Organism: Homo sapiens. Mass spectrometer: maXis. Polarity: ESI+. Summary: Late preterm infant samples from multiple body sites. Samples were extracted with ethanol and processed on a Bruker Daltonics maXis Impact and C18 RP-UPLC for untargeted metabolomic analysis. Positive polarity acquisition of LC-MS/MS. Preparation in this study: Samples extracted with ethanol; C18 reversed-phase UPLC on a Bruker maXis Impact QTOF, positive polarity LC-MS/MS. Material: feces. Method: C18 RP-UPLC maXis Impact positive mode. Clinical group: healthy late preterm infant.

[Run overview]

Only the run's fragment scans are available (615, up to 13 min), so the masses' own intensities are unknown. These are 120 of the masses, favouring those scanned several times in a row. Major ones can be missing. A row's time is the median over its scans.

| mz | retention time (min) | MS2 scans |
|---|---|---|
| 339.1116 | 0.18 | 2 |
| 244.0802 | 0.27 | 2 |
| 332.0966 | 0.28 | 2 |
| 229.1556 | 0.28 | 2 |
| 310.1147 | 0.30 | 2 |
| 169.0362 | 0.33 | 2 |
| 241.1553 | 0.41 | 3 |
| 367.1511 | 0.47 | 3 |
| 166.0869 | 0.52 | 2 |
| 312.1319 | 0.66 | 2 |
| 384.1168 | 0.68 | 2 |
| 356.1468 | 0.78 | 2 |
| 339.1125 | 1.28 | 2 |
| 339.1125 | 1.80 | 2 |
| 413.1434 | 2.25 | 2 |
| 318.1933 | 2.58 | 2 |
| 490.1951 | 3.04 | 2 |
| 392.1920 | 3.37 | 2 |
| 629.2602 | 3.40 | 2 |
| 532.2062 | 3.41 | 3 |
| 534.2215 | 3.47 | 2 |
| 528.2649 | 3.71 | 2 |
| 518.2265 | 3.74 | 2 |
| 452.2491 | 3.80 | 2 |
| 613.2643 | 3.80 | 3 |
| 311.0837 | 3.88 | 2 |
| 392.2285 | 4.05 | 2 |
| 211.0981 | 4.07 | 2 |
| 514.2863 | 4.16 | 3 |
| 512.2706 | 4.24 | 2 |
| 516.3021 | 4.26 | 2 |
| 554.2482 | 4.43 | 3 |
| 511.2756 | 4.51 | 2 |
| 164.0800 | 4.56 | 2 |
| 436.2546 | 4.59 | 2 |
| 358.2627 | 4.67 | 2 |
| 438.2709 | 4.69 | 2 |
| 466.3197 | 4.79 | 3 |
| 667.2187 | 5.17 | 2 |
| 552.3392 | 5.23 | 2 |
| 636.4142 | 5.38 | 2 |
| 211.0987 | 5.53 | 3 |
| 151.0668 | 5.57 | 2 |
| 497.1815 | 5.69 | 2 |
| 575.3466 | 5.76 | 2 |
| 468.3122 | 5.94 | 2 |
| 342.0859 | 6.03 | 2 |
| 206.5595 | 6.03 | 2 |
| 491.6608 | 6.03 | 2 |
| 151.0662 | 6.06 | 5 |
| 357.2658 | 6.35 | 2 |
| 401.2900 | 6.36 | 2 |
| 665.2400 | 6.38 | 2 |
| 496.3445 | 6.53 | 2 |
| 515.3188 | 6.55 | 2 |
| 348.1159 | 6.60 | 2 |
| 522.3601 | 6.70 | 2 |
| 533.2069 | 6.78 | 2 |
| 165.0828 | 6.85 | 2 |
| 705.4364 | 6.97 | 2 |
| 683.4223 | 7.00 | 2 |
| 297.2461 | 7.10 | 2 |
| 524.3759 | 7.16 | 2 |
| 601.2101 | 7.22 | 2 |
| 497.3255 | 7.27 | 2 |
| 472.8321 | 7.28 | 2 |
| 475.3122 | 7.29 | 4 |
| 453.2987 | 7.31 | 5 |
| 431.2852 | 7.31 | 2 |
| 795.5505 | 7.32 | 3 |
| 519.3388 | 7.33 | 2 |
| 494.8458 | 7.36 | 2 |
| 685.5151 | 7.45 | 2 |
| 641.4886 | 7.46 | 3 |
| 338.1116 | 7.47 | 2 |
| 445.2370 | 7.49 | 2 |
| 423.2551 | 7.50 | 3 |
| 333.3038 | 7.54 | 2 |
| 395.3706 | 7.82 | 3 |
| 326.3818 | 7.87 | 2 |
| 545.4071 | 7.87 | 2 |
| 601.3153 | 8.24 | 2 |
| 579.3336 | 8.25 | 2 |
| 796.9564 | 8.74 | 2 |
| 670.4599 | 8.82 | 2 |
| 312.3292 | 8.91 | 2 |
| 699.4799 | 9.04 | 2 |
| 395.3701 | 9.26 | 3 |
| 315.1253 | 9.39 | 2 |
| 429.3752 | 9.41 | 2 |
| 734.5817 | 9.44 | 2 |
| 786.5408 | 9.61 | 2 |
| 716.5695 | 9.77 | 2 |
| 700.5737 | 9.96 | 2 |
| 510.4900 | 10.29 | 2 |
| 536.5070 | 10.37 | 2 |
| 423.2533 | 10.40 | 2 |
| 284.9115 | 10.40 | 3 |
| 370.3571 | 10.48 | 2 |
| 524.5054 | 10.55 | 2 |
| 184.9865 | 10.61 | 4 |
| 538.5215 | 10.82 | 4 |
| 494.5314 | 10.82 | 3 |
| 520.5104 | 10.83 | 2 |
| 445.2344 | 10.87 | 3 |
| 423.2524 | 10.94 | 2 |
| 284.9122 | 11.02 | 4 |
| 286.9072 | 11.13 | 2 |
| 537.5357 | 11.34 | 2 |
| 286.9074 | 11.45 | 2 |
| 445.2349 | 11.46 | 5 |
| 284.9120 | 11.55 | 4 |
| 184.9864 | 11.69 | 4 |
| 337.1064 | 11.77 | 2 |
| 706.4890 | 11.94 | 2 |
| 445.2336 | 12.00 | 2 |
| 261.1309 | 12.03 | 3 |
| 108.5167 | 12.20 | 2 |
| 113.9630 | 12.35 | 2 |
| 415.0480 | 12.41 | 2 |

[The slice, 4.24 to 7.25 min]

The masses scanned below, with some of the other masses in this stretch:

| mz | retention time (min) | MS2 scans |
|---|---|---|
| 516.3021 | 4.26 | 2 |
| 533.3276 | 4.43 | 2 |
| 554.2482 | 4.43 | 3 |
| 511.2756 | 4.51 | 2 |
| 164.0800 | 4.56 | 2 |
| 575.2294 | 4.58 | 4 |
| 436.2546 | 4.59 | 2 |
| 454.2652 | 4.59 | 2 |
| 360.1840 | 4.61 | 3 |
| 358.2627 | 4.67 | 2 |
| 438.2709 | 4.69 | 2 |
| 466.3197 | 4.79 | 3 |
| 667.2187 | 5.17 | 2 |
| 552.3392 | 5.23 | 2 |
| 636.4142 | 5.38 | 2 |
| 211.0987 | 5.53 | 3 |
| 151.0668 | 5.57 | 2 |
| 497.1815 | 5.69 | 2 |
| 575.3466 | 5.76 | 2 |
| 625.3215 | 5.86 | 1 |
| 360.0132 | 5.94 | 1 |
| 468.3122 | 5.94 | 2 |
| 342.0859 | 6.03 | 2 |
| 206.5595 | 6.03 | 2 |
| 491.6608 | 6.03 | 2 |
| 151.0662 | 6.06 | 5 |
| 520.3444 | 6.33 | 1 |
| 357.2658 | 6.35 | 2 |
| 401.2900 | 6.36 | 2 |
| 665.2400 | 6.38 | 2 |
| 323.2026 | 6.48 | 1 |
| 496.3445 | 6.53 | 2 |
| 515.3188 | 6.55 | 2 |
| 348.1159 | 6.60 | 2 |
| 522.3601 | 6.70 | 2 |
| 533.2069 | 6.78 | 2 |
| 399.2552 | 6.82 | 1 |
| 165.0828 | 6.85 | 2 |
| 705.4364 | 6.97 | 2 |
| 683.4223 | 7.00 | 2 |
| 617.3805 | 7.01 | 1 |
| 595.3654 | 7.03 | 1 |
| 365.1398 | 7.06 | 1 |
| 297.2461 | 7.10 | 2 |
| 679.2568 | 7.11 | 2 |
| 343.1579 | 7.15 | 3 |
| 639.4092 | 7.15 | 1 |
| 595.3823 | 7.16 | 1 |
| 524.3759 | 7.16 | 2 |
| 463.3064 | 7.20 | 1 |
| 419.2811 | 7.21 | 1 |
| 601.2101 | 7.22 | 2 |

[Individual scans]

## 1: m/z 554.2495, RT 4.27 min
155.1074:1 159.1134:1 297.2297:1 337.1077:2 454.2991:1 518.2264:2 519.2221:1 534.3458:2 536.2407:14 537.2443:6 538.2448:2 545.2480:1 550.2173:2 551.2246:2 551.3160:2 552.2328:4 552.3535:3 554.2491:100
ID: Neutral losses: 2 H2O to 518.2264. Ranked ion formulas (unconfirmed): C27H37N3NaO8+ 0.12. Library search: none.

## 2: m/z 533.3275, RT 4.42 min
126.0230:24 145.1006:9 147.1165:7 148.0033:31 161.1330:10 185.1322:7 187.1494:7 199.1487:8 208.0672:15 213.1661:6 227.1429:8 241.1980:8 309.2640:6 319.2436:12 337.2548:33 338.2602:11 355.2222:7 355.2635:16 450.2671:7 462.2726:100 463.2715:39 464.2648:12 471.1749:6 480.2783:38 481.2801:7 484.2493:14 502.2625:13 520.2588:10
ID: Tentative: Taurocholic acid (C26H45NO7S, [M+NH4]+), CC(CCC(=O)NCCS(=O)(=O)O)C1CCC2C3C(O)CC4CC(O)CCC4(C)C3CC(O)C12C, or a close isomer.
Peaks: 126.0230: C2H8NO3S+; 145.1006: C11H13+; 147.1165: C11H15+; 161.1330: C12H17+; 185.1322: C14H17+; 199.1487: C15H19+; 227.1429: C16H19O+; 241.1980: C15H29S+; 463.2715: C23H43O7S+; 480.2783: C26H42NO5S+

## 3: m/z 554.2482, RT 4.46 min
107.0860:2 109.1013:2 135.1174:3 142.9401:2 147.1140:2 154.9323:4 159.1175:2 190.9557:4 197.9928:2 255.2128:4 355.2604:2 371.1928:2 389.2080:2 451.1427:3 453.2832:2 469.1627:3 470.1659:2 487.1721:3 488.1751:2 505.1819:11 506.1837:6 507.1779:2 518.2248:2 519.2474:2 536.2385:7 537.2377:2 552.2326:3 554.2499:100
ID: Neutral losses: H2O to 536.2385, 2 H2O to 518.2248. Fragments with one fitting formula: 159.1175 C12H15+, 135.1174 C10H15+, 109.1013 C8H13+, 107.0860 C8H11+. No confident formula. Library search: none.

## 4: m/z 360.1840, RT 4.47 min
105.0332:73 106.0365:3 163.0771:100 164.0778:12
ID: [M+NH4]+ of C20H22O5; best candidate, uncertain: Di(propylene glycol) dibenzoate, CC(COCC(C)OC(=O)c1ccccc1)OC(=O)c1ccccc1. (p = 0.63). Class: Benzene and substituted derivatives.
Peaks: 105.0332: C7H5O+; 163.0771: C10H11O2+
Ranked candidates for C20H22O5 [M+NH4]+: Di(propylene glycol) dibenzoate, CC(COCC(C)OC(=O)c1ccccc1)OC(=O)c1ccccc1 0.63; 2-(2-benzoyloxypropoxy)propyl benzoate, CC(COC(=O)c1ccccc1)OCC(C)OC(=O)c1ccccc1 0.14; 2-(1-benzoyloxypropan-2-yloxy)propyl benzoate, CC(COC(=O)c1ccccc1)OC(C)COC(=O)c1ccccc1 0.06; 3-(3-benzoyloxypropoxy)propyl benzoate, O=C(OCCCOCCCOC(=O)c1ccccc1)c1ccccc1 0.04; something else 0.13

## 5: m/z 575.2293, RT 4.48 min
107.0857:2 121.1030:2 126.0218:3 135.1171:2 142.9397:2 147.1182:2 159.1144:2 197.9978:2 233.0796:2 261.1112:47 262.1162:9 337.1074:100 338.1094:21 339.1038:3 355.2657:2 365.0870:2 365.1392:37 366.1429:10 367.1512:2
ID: Likely formula C31H36O9 ([M+Na]+, ion C31H36NaO9+). (p = 0.79)

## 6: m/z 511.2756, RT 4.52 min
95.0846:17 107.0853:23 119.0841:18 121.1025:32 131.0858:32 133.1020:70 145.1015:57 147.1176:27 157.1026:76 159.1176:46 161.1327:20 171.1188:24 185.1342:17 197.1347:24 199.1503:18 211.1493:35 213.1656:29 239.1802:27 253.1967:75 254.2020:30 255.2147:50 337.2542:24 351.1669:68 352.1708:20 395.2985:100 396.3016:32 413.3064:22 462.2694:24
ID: Likely formula C27H42O7S ([M+H]+, ion C27H43O7S+). (p = 0.75).
Peaks: 95.0846: C7H11+; 107.0853: C8H11+; 121.1025: C9H13+; 131.0858: C10H11+; 133.1020: C10H13+; 145.1015: C11H13+; 147.1176: C11H15+; 157.1026: C12H13+; 159.1176: C12H15+; 161.1327: C12H17+; 185.1342: C14H17+; 197.1347: C12H21S+; 211.1493: C16H19+; 213.1656: C16H21+; 239.1802: C18H23+; 255.2147: C16H31S+; 395.2985: C24H43O2S+; 413.3064: C27H41O3+

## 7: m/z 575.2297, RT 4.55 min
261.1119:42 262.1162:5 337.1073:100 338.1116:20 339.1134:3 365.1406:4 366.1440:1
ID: Ion formula probably C31H36NaO9+. (p = 0.60)

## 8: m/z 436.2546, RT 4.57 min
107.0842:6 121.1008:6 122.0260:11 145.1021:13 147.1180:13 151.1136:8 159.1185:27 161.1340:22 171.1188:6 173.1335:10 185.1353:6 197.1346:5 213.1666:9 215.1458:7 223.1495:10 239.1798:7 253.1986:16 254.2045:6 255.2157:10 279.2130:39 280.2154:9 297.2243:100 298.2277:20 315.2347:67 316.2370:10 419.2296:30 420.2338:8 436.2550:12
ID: Likely formula C24H37NO4S ([M+H]+, ion C24H38NO4S+). (p = 0.80).
Peaks: 121.1008: C9H13+; 122.0260: C3H8NO2S+; 145.1021: C11H13+; 147.1180: C11H15+; 159.1185: C12H15+; 161.1340: C12H17+; 173.1335: C13H17+; 185.1353: C11H21S+; 213.1666: C13H25S+; 215.1458: C12H23OS+; 223.1495: C17H19+; 239.1798: C18H23+; 253.1986: C16H29S+; 255.2157: C16H31S+; 419.2296: C24H35O4S+; 436.2550: precursor
Ranked candidates for C24H37NO4S [M+H]+: CC(=O)C1C(SCC(N)C(=O)O)CC2C3CC=C4CC(O)CCC4(C)C3CCC21C 0.54; something else 0.46

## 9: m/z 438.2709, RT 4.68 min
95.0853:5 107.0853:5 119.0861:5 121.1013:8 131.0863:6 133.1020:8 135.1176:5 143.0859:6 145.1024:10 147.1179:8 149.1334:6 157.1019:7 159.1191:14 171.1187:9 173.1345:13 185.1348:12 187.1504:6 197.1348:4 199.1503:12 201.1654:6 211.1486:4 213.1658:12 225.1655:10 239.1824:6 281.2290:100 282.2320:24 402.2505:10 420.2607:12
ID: Likely formula C24H39NO4S ([M+H]+, ion C24H40NO4S+). (p = 0.86). Class: Steroids and steroid derivatives.
Peaks: 95.0853: C7H11+; 107.0853: C8H11+; 119.0861: C9H11+; 121.1013: C9H13+; 131.0863: C10H11+; 133.1020: C10H13+; 135.1176: C10H15+; 143.0859: C11H11+; 145.1024: C11H13+; 147.1179: C11H15+; 149.1334: C11H17+; 157.1019: C12H13+; 159.1191: C9H19S+; 171.1187: C13H15+; 185.1348: C11H21S+; 187.1504: C11H23S+; 197.1348: C12H21S+; 201.1654: C15H21+; 211.1486: C16H19+; 225.1655: C17H21+; 239.1824: C15H27S+; 402.2505: C24H36NO2S+; 420.2607: C24H38NO3S+

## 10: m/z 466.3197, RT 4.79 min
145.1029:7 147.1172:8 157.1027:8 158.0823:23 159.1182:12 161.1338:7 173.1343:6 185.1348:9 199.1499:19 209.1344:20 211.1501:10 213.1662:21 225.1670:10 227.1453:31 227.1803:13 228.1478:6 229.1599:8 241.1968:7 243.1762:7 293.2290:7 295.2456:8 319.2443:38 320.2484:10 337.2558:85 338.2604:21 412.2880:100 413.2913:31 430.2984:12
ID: Level 2: glycocholic acid | C26H43NO6 | [M+H]+ | CC(CCC(=O)NCC(=O)O)C1CCC2C3C(O)CC4CC(O)CCC4(C)C3CC(O)C12C Ambiguous: glycohyocholic acid (CC(CCC(=O)NCC(=O)O)C1CCC2C3C(O)C(O)C4CC(O)CCC4(C)C3CCC12C) fits too.
Peaks: 145.1029: C11H13+; 147.1172: C11H15+; 157.1027: C12H13+; 158.0823: C7H12NO3+; 159.1182: C12H15+; 161.1338: C12H17+; 173.1343: C13H17+; 199.1499: C15H19+; 209.1344: C16H17+; 211.1501: C16H19+; 227.1453: C16H19O+; 227.1803: C17H23+; 241.1968: C18H25+; 319.2443: C24H31+; 337.2558: C24H33O+; 412.2880: C26H38NO3+; 430.2984: C26H40NO4+

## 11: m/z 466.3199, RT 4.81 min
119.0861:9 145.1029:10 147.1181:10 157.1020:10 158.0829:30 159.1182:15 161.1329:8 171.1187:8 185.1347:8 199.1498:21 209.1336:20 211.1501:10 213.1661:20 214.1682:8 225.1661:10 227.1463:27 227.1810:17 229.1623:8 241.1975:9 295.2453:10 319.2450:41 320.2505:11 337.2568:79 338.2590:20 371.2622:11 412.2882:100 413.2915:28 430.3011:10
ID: [M+H]+ of glycocholic acid (C26H43NO6); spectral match. CC(CCC(=O)NCC(=O)O)C1CCC2C3C(O)CC4CC(O)CCC4(C)C3CC(O)C12C. (Lipids and lipid-like molecules > Steroids and steroid derivatives).
Peaks: 119.0861: C9H11+; 145.1029: C11H13+; 147.1181: C11H15+; 157.1020: C12H13+; 158.0829: C7H12NO3+ (*C(C)CCC(=O)NCC(=O)O); 159.1182: C12H15+; 161.1329: C12H17+; 171.1187: C13H15+; 199.1498: C15H19+; 209.1336: C16H17+; 211.1501: C16H19+; 213.1661: C16H21+; 225.1661: C17H21+; 227.1810: C17H23+; 241.1975: C18H25+; 319.2450: C24H31+; 337.2568: C17H37O6+; 412.2882: C26H38NO3+

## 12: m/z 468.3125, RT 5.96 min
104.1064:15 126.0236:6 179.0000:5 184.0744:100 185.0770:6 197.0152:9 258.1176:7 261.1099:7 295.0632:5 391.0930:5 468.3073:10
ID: LPC 14:0, C22H46NO7P, [M+H]+; lysophosphatidylcholine by its class-specific fragments. The spectrum gives chain length, not branching or attachment site.
Peaks: 104.1064: C5H14NO+; 261.1099: C8H22O7P+; 468.3073: precursor

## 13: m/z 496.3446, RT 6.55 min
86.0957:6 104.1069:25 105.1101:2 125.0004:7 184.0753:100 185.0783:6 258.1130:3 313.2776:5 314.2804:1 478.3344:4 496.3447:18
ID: LPC 16:0, C24H50NO7P, [M+H]+; lysophosphatidylcholine by its class-specific fragments. Branching and the place of the chain on the backbone are not determined.
Peaks: 86.0957: C5H12N+; 104.1069: C5H14NO+; 125.0004: C2H6O4P+; 496.3447: precursor

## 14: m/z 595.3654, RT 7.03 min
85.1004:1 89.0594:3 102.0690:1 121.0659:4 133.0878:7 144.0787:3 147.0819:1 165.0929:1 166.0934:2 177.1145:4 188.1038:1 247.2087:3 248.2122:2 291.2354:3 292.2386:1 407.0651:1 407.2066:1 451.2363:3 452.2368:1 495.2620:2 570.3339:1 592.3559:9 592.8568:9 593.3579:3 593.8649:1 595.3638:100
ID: Fragments with one fitting formula: 89.0594 C4H9O2+, 85.1004 C6H13+. Commonly read as 89.0594 (polyethylene glycol unit), though other structures fit. No confident formula. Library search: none.

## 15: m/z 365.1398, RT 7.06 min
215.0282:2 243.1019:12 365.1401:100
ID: Likely formula C20H22O5 ([M+Na]+, ion C20H22NaO5+). This scan alone may not settle the call. (p = 0.84).
Ranked candidates for C20H22O5 [M+Na]+: Di(propylene glycol) dibenzoate, CC(COCC(C)OC(=O)c1ccccc1)OC(=O)c1ccccc1 0.23; 2-(2-benzoyloxypropoxy)propyl benzoate, CC(COC(=O)c1ccccc1)OCC(C)OC(=O)c1ccccc1 0.16; 3-(3-benzoyloxypropoxy)propyl benzoate, O=C(OCCCOCCCOC(=O)c1ccccc1)c1ccccc1 0.12; 2-(1-benzoyloxypropan-2-yloxy)propyl benzoate, CC(COC(=O)c1ccccc1)OC(C)COC(=O)c1ccccc1 0.05; something else 0.44

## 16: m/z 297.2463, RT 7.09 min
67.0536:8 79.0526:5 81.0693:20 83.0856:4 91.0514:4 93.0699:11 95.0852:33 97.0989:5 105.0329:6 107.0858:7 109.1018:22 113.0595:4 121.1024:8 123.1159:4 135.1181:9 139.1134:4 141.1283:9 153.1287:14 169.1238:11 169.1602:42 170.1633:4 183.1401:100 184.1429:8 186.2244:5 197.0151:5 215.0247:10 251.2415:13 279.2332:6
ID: Likely formula C18H32O3 ([M+H]+, ion C18H33O3+). (p = 0.84).
Peaks: 67.0536: C5H7+; 81.0693: C6H9+; 93.0699: C7H9+; 95.0852: C7H11+; 105.0329: C7H5O+; 107.0858: C8H11+; 109.1018: C8H13+; 113.0595: C6H9O2+; 121.1024: C9H13+; 123.1159: C9H15+; 135.1181: C10H15+; 141.1283: C9H17O+; 153.1287: C10H17O+; 169.1238: C10H17O2+; 169.1602: C11H21O+; 279.2332: C18H31O2+

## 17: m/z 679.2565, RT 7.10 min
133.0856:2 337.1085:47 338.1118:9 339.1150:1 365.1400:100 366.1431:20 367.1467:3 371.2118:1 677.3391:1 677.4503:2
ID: Ranked ion formulas (unconfirmed): C40H39O10+ 0.20. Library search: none.

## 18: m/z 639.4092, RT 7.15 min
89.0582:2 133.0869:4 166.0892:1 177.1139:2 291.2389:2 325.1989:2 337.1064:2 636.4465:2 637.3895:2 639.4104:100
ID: [M+Na]+ of C33H60O10; best candidate, uncertain: Nonoxynol-9, CCCCCCCCCc1ccc(OCCOCCOCCOCCOCCOCCOCCOCCOCCO)cc1. (p = 0.60). Class: Phenol ethers. This scan alone may not settle the call.
Peaks: 133.0869: C6H13O3+; 177.1139: C8H17O4+; 639.4104: precursor
Ranked candidates for C33H60O10 [M+Na]+: Nonoxynol-9, CCCCCCCCCc1ccc(OCCOCCOCCOCCOCCOCCOCCOCCOCCO)cc1 0.60; CCC(C)CC(C)(CC)c1ccc(OCCOCCOCCOCCOCCOCCOCCOCCOCCO)cc1 0.04; something else 0.36

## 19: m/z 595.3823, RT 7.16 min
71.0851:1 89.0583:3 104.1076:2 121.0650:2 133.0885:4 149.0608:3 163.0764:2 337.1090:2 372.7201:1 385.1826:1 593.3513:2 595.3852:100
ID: Ion formula probably C31H56NaO9+. This scan alone may not settle the call.

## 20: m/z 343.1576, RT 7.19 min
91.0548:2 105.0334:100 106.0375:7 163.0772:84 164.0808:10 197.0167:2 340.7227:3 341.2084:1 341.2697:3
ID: [M+H]+ of C20H22O5; probably Di(propylene glycol) dibenzoate, CC(COCC(C)OC(=O)c1ccccc1)OC(=O)c1ccccc1 or a near isomer. This scan alone may not settle the call. (p = 0.73).
Peaks: 105.0334: C7H5O+
Ranked candidates for C20H22O5 [M+H]+: Di(propylene glycol) dibenzoate, CC(COCC(C)OC(=O)c1ccccc1)OC(=O)c1ccccc1 0.44; 3-(3-benzoyloxypropoxy)propyl benzoate, O=C(OCCCOCCCOC(=O)c1ccccc1)c1ccccc1 0.19; 2-(2-benzoyloxypropoxy)propyl benzoate, CC(COC(=O)c1ccccc1)OCC(C)OC(=O)c1ccccc1 0.12; 3-(2-benzoyloxypropoxy)propyl benzoate, CC(COCCCOC(=O)c1ccccc1)OC(=O)c1ccccc1 0.08; something else 0.17

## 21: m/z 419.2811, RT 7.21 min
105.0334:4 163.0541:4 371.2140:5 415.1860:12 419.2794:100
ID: Ion formula probably C25H39O5+.

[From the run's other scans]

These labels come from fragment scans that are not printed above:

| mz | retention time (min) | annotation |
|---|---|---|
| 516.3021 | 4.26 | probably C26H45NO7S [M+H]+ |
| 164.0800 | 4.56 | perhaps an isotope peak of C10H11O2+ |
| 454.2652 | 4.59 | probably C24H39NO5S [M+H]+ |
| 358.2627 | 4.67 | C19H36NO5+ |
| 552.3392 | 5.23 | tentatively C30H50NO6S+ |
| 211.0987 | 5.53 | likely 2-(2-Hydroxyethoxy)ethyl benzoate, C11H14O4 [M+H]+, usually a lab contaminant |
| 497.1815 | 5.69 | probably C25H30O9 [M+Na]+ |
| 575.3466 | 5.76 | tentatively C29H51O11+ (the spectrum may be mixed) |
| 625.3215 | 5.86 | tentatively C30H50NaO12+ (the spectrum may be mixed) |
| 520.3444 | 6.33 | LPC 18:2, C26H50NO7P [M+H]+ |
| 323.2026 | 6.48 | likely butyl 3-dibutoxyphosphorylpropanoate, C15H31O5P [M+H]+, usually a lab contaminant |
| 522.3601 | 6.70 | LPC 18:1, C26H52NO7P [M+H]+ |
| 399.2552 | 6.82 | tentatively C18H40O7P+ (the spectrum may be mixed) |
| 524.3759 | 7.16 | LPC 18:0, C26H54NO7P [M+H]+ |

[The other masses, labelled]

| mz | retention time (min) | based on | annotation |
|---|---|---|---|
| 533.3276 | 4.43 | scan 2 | tentatively Taurocholic acid or an isomer, C26H45NO7S [M+NH4]+ |
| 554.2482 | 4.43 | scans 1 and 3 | unlabelled |
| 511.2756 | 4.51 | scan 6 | probably C27H42O7S [M+H]+ |
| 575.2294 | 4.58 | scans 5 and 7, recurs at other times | probably C31H36O9 [M+Na]+ (perhaps background, or a peak's tail) |
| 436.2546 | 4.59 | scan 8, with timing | probably [M+H-H2O]+ of the molecule that gives 454.2652 (C24H39NO5S) |
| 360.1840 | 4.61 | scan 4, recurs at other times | tentatively Di(propylene glycol) dibenzoate, C20H22O5 [M+NH4]+, usually a lab contaminant (perhaps background, or a peak's tail) |
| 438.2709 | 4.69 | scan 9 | probably C24H39NO4S [M+H]+ |
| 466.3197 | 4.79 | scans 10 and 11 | putatively glycocholic acid or an isomer, C26H43NO6 [M+H]+ |
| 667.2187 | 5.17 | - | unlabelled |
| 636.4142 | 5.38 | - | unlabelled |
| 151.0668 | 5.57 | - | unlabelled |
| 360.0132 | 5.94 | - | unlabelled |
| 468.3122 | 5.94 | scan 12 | LPC 14:0, C22H46NO7P [M+H]+ |
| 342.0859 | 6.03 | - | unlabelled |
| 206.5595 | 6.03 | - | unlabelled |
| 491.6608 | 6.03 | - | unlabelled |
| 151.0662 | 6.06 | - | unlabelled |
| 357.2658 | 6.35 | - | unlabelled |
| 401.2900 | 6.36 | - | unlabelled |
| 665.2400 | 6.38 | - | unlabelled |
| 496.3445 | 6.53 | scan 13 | LPC 16:0, C24H50NO7P [M+H]+ |
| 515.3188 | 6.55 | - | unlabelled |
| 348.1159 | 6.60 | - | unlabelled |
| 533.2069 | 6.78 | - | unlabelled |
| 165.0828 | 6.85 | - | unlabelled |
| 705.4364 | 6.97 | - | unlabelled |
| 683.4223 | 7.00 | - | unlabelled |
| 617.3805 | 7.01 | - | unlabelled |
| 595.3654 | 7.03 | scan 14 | unlabelled |
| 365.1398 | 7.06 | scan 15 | probably C20H22O5 [M+Na]+ |
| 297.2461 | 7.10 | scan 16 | probably C18H32O3 [M+H]+ |
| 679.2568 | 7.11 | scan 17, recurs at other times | unlabelled (perhaps background, or a peak's tail) |
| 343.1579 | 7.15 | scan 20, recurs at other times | likely Di(propylene glycol) dibenzoate or an isomer, C20H22O5 [M+H]+, usually a lab contaminant (perhaps background, or a peak's tail) |
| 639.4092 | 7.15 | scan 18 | tentatively Nonoxynol-9, C33H60O10 [M+Na]+, usually a lab contaminant |
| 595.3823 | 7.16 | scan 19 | tentatively C31H56NaO9+ |
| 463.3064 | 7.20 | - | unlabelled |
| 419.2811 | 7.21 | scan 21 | tentatively C25H39O5+ |
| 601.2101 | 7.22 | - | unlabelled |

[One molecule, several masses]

- At 4.59 min, 2 masses probably come from one molecule, C24H39NO5S: 454.2652 [M+H]+ and 436.2546 [M+H-H2O]+.